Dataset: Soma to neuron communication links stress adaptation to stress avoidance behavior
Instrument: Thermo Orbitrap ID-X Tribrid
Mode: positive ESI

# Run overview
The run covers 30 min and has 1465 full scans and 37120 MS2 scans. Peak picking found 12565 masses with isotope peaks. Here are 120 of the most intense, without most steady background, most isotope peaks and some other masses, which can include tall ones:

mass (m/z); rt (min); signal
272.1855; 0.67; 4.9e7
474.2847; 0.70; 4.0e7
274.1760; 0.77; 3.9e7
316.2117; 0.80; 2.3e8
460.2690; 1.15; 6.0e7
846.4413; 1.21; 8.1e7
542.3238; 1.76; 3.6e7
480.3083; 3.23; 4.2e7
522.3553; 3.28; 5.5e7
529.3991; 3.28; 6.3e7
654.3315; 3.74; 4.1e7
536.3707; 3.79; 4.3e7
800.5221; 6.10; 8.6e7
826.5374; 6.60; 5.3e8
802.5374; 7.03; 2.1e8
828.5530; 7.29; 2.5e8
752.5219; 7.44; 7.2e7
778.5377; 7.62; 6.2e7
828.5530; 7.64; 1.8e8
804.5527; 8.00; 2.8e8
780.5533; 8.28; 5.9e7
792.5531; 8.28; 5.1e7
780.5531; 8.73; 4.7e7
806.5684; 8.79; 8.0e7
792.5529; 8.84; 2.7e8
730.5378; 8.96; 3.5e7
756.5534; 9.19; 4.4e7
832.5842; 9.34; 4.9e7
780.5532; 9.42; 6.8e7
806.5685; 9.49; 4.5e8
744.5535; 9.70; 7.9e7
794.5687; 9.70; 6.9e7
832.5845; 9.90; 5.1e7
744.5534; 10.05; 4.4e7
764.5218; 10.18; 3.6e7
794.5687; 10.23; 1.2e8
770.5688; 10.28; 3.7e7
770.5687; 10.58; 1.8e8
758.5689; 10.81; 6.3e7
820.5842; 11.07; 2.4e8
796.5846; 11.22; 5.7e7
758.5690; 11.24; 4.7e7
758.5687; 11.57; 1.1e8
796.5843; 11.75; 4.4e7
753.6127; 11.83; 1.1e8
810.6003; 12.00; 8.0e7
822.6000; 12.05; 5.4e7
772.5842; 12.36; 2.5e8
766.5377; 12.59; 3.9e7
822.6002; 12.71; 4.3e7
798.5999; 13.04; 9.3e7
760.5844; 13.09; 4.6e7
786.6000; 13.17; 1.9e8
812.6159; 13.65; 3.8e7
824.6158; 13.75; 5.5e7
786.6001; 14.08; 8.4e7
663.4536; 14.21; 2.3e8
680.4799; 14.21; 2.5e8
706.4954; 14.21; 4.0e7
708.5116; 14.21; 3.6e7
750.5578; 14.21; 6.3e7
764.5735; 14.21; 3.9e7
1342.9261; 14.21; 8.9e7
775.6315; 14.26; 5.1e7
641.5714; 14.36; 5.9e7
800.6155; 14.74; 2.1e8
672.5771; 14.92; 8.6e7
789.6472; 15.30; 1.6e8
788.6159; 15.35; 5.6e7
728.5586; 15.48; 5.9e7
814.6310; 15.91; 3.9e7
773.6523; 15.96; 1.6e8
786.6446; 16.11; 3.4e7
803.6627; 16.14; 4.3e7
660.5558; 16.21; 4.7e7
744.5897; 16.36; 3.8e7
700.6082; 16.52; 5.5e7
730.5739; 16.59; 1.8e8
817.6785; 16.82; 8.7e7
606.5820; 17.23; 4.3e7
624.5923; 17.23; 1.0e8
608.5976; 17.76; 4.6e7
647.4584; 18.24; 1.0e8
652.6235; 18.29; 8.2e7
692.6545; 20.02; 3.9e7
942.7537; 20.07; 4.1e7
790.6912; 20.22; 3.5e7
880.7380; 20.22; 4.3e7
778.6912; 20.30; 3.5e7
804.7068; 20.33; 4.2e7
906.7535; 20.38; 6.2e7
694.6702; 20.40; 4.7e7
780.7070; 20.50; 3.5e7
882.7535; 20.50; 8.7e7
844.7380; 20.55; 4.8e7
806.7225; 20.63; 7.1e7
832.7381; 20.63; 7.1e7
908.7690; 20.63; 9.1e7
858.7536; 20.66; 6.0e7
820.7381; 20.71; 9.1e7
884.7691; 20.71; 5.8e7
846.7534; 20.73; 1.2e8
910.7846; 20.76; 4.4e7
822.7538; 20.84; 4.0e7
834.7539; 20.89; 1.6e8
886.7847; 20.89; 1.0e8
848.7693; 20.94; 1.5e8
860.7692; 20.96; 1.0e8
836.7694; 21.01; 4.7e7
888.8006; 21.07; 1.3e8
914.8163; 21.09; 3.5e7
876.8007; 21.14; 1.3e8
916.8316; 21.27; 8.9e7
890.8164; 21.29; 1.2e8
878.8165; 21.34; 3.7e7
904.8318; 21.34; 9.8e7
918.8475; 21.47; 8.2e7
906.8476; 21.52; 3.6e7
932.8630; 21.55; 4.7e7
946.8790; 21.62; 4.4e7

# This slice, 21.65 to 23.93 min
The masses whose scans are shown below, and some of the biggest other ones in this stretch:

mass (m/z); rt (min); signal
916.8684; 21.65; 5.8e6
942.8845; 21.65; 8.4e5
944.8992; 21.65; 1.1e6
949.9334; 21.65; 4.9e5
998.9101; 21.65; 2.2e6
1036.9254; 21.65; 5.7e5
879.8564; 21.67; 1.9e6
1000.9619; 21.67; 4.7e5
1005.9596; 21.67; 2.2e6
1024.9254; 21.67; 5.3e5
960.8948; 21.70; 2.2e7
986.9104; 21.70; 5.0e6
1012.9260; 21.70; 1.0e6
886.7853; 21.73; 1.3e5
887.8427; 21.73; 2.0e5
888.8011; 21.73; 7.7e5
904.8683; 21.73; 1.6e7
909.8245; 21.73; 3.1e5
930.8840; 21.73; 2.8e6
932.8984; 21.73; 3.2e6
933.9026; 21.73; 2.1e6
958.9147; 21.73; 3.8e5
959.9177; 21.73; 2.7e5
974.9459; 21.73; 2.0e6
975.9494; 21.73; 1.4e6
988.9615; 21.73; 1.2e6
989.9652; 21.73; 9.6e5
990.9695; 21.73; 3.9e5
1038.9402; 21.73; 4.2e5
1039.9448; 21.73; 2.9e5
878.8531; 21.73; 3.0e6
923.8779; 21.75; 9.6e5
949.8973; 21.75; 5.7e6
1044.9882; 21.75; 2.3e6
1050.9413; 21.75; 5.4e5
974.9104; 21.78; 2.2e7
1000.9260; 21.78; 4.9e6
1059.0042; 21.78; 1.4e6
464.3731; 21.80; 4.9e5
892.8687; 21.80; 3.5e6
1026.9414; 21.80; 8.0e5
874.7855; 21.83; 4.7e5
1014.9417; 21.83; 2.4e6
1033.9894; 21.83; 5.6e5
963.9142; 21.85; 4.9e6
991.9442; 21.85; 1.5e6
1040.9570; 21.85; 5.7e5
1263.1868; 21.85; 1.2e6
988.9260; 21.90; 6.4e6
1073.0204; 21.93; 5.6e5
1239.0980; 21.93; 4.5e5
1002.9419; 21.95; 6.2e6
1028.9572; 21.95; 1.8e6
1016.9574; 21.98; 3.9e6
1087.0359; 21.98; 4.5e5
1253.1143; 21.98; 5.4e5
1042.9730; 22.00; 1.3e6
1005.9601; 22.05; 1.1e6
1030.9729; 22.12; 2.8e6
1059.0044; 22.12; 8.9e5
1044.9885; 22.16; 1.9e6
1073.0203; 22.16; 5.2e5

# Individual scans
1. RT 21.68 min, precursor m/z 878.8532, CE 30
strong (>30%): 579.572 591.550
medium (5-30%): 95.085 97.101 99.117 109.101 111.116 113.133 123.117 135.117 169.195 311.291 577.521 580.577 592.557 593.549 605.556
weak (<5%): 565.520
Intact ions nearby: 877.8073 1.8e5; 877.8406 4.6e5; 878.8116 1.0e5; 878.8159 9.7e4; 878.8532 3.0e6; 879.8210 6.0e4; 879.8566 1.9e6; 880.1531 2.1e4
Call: The ion is C56H112NO5+.

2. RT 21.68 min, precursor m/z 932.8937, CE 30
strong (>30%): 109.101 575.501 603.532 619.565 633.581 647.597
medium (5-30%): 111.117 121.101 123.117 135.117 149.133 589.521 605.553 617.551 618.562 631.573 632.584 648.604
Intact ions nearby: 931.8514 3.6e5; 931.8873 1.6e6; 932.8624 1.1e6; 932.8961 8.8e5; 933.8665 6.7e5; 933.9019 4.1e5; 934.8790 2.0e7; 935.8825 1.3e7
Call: Small ions: 149.133 C11H17+, 111.117 C8H15+, 109.101 C8H13+. The spectrum may be mixed.

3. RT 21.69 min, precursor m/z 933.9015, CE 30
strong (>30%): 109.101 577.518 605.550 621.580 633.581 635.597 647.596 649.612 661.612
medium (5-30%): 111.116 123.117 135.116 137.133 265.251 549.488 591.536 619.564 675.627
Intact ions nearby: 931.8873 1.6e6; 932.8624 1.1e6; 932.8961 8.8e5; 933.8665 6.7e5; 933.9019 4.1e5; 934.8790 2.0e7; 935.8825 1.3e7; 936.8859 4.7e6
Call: Small ions: 137.133 C10H17+, 135.116 C10H15+, 123.117 C9H15+, 111.116 C8H15+, 109.101 C8H13+. The spectrum may be mixed.

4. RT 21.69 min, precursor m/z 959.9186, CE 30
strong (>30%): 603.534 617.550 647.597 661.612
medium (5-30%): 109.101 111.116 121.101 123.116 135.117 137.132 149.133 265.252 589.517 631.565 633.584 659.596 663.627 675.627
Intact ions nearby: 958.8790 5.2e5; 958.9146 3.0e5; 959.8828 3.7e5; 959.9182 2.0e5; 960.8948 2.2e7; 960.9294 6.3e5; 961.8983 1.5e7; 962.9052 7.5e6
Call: Small ions: 149.133 C11H17+, 137.132 C10H17+, 135.117 C10H15+, 123.116 C9H15+, 121.101 C9H13+, 111.116 C8H15+, 109.101 C8H13+. The spectrum may be mixed.

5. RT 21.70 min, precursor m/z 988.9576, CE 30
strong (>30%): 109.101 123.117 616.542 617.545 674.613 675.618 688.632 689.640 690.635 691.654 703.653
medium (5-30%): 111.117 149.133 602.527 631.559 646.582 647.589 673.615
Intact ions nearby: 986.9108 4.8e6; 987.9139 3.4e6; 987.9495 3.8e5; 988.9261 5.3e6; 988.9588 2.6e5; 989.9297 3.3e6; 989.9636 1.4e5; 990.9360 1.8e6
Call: Small ions: 123.117 C9H15+, 111.117 C8H15+, 109.101 C8H13+. The spectrum may be mixed.

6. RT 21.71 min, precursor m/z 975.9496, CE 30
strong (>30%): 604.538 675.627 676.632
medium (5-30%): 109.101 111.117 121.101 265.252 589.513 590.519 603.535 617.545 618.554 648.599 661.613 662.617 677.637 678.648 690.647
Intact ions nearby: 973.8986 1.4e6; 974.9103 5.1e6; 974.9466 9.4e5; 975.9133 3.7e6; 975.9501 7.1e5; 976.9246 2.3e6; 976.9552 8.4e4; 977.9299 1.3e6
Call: Small ions: 121.101 C9H13+, 111.117 C8H15+, 109.101 C8H13+. The spectrum may be mixed.

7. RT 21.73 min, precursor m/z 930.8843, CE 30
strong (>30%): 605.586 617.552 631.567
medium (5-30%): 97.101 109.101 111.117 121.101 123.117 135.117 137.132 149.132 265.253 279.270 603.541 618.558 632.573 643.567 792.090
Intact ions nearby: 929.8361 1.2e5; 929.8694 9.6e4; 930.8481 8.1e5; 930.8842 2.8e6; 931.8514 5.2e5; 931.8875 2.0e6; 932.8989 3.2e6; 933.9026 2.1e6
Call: Ion formula probably C60H116NO5+.

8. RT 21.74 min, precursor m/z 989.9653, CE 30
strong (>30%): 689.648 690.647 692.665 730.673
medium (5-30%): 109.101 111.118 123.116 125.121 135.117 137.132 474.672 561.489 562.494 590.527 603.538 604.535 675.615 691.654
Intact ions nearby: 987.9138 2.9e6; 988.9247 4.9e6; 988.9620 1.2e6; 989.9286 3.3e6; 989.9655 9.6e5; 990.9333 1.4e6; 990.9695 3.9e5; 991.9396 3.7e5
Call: Small ions: 137.132 C10H17+, 123.116 C9H15+, 109.101 C8H13+. The spectrum may be mixed.

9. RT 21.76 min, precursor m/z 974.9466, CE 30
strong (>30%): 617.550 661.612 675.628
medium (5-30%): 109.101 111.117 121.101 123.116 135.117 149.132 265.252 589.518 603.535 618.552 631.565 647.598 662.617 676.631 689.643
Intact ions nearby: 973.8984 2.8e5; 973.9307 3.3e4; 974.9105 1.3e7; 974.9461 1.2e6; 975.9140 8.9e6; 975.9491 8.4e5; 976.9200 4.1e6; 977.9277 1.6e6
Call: Small ions: 149.132 C11H17+, 135.117 C10H15+, 123.116 C9H15+, 121.101 C9H13+, 111.117 C8H15+, 109.101 C8H13+. The spectrum may be mixed.

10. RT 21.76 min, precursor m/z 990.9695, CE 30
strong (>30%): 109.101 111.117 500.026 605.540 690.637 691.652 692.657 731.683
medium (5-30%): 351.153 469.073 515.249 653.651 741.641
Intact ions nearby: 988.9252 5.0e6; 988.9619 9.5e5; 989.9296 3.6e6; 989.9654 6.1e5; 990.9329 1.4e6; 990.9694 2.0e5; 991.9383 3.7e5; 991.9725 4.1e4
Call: Small ions: 111.117 C8H15+, 109.101 C8H13+. The spectrum may be mixed.

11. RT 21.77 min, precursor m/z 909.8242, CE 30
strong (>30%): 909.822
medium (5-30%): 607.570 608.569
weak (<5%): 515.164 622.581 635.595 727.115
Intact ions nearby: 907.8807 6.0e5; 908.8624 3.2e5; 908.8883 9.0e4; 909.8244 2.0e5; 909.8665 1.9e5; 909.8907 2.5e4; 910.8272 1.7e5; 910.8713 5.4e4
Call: Ion formula probably C58H110NaO5+. This ion alone may not settle the call. The spectrum may be mixed.

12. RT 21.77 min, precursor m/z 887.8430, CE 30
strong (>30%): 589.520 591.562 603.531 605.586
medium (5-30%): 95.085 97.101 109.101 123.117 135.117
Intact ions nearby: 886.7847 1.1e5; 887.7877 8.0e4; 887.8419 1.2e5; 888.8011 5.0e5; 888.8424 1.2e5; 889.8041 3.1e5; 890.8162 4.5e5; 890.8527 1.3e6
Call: Comes out with scan 11, and together they fit one molecule, C58H110O5, as [M+Na]+ there and [M+H]+ here. The ion is then C58H111O5+.

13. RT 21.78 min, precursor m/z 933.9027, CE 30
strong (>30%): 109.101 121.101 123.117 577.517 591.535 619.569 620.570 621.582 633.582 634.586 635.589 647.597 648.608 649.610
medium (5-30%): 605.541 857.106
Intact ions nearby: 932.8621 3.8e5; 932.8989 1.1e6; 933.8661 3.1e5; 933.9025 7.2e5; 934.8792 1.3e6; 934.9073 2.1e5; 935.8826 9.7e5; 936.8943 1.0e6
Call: Small ions: 123.117 C9H15+, 121.101 C9H13+, 109.101 C8H13+.

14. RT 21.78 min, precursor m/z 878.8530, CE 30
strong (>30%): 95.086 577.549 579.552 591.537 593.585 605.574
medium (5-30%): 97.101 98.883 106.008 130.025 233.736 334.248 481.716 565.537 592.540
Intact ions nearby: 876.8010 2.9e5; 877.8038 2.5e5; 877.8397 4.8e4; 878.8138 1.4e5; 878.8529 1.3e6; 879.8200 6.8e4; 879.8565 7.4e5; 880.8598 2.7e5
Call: The ion is C56H112NO5+. Some main peaks are unassigned, so the spectrum may be mixed.

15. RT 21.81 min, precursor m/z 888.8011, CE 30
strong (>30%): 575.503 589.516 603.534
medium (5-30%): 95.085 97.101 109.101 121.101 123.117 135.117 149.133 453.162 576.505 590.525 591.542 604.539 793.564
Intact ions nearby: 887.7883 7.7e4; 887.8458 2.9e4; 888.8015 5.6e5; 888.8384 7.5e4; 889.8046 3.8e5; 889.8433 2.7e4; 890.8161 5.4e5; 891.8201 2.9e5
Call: Level 3: TG 53:3 | C56H102O6 | [M+NH4]+.
Annotated peaks: 95.085: C7H11+; 97.101: C7H13+; 109.101: C8H13+; 121.101: C9H13+; 123.117: C9H15+; 135.117: C10H15+; 149.133: C11H17+; 575.503: C37H67O4+; 589.516: C38H69O4+; 603.534: C39H71O4+

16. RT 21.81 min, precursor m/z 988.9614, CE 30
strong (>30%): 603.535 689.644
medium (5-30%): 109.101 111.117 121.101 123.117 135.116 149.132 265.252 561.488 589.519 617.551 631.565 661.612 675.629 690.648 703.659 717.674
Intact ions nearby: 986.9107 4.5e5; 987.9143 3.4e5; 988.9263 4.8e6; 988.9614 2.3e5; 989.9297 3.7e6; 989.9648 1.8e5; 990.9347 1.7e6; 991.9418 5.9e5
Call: Small ions: 149.132 C11H17+, 135.116 C10H15+, 123.117 C9H15+, 121.101 C9H13+, 111.117 C8H15+, 109.101 C8H13+. The spectrum may be mixed.

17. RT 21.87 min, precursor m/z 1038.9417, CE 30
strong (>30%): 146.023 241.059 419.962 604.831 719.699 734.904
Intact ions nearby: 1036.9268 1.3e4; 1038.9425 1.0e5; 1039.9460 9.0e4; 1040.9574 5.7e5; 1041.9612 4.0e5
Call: Ion formula probably C67H124NO6+. A better scan would help confirm this.

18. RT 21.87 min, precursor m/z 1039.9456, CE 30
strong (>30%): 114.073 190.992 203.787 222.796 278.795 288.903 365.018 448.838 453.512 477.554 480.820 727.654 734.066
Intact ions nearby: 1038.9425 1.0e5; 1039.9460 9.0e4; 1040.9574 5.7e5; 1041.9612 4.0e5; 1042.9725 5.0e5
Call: Ion formula probably C67H124NO6+. What was isolated is the M+1 isotope of that ion.

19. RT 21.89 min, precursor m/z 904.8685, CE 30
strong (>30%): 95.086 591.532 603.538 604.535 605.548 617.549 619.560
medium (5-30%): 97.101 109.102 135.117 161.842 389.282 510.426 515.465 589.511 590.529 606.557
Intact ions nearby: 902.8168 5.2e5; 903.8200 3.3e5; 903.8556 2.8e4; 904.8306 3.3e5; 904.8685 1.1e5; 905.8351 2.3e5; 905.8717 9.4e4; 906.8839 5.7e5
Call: Comes out with scan 11, and together they fit one molecule, C58H110O5, as [M+Na]+ there and [M+NH4]+ here. That would make the ion C58H114NO5+.
Annotated peaks: 95.086: C7H11+; 97.101: C7H13+; 109.102: C8H13+; 135.117: C10H15+; 515.465: C31H63O5+; 591.532: C38H71O4+; 605.548: C39H73O4+

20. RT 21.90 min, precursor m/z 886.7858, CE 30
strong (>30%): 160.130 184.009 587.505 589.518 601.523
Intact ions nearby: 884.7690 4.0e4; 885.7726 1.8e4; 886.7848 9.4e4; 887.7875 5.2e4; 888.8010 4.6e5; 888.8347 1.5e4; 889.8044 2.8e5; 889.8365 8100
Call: The ion is C56H104NO6+.

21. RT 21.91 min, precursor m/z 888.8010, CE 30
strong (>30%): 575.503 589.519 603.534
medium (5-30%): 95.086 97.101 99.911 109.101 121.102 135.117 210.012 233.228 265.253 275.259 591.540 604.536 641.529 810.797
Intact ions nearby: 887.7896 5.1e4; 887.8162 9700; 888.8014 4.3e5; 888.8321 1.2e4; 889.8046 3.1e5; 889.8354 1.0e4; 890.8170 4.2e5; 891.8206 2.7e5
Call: [M+NH4]+ of TG 53:3, C56H102O6 (rule-based lipid annotation).
Annotated peaks: 95.086: C7H11+; 97.101: C7H13+; 109.101: C8H13+; 121.102: C9H13+; 135.117: C10H15+; 265.253: C18H33O+; 575.503: C37H67O4+; 589.519: C38H69O4+; 603.534: C39H71O4+

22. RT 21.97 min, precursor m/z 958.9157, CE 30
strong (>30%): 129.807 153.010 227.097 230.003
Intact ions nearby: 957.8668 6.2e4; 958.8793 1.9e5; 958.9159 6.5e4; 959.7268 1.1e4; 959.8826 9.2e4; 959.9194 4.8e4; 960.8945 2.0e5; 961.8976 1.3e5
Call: Ion formula probably C62H120NO5+. This ion alone may not settle the call. Some main peaks are unassigned, so the spectrum may be mixed. The spectrum may be mixed.

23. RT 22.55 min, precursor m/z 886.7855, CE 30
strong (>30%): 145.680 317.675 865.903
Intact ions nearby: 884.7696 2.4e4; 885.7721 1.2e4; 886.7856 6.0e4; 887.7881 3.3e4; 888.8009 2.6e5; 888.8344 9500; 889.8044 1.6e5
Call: Ion formula probably C56H104NO6+. A better scan would help confirm this. Some main peaks are unassigned, so the spectrum may be mixed.

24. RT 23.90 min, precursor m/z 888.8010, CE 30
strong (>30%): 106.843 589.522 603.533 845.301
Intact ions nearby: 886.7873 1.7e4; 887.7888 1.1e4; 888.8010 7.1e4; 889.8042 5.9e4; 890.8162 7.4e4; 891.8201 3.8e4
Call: Ion C56H106NO6+, likely [M+NH4]+ of C56H102O6; structure open.

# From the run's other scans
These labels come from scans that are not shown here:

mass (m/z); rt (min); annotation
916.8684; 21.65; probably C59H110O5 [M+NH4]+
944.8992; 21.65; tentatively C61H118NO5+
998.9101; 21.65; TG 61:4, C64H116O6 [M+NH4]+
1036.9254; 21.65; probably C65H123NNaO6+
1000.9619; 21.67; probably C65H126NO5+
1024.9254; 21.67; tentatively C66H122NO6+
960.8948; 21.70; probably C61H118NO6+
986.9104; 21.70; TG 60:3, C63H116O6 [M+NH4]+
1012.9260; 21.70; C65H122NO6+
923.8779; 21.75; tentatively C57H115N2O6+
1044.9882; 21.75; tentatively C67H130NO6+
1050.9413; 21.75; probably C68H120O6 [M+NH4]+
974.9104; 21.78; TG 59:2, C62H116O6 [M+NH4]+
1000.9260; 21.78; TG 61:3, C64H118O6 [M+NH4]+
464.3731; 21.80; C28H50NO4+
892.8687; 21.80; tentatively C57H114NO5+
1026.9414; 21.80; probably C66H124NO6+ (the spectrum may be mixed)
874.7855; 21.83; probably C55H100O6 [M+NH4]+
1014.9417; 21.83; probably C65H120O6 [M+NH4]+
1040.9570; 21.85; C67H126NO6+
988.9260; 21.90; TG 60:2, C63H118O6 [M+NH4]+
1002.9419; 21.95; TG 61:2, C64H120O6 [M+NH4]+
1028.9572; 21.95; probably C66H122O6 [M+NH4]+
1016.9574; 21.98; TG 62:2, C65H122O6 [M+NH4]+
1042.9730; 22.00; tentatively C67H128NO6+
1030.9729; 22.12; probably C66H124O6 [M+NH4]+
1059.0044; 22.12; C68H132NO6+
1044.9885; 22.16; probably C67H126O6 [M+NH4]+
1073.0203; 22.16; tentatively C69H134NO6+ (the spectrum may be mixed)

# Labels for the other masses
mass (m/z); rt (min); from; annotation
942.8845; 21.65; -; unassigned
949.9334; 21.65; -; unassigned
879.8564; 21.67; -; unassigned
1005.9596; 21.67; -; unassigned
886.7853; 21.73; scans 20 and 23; probably C56H104NO6+
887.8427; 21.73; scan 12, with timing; probably [M+H]+ of the molecule that gives 904.8683 (tentatively C58H110O5)
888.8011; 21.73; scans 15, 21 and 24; TG 53:3, C56H102O6 [M+NH4]+
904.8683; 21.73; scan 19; tentatively C58H114NO5+ (the spectrum may be mixed), which with 887.8427 and 909.8245 fits [M+NH4]+ of C58H110O5
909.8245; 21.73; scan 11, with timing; probably [M+Na]+ of the molecule that gives 904.8683 (tentatively C58H110O5)
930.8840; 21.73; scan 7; tentatively C60H116NO5+
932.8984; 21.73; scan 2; unassigned
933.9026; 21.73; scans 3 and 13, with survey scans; probably an isotope peak of 932.8984
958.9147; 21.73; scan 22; tentatively C62H120NO5+ (the spectrum may be mixed)
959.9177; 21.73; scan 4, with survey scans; probably an isotope peak of 958.9147
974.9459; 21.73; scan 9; unassigned
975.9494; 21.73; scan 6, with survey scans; probably an isotope peak of 974.9459
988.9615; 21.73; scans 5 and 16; unassigned
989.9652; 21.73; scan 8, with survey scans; probably an isotope peak of 988.9615
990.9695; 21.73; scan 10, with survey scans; probably an isotope peak of 988.9615
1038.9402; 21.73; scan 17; tentatively C67H124NO6+
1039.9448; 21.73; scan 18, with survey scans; probably an isotope peak of 1038.9402
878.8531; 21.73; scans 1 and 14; probably C56H112NO5+
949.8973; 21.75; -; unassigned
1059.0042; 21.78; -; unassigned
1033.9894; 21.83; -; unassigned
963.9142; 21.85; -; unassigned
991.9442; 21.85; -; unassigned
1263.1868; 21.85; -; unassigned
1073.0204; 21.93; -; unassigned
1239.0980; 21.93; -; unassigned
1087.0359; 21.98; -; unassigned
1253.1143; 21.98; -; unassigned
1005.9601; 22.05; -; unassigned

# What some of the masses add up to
- At 21.73 min, 3 masses probably come from one molecule, C58H110O5: 904.8683 [M+NH4]+, 887.8427 [M+H]+ and 909.8245 [M+Na]+.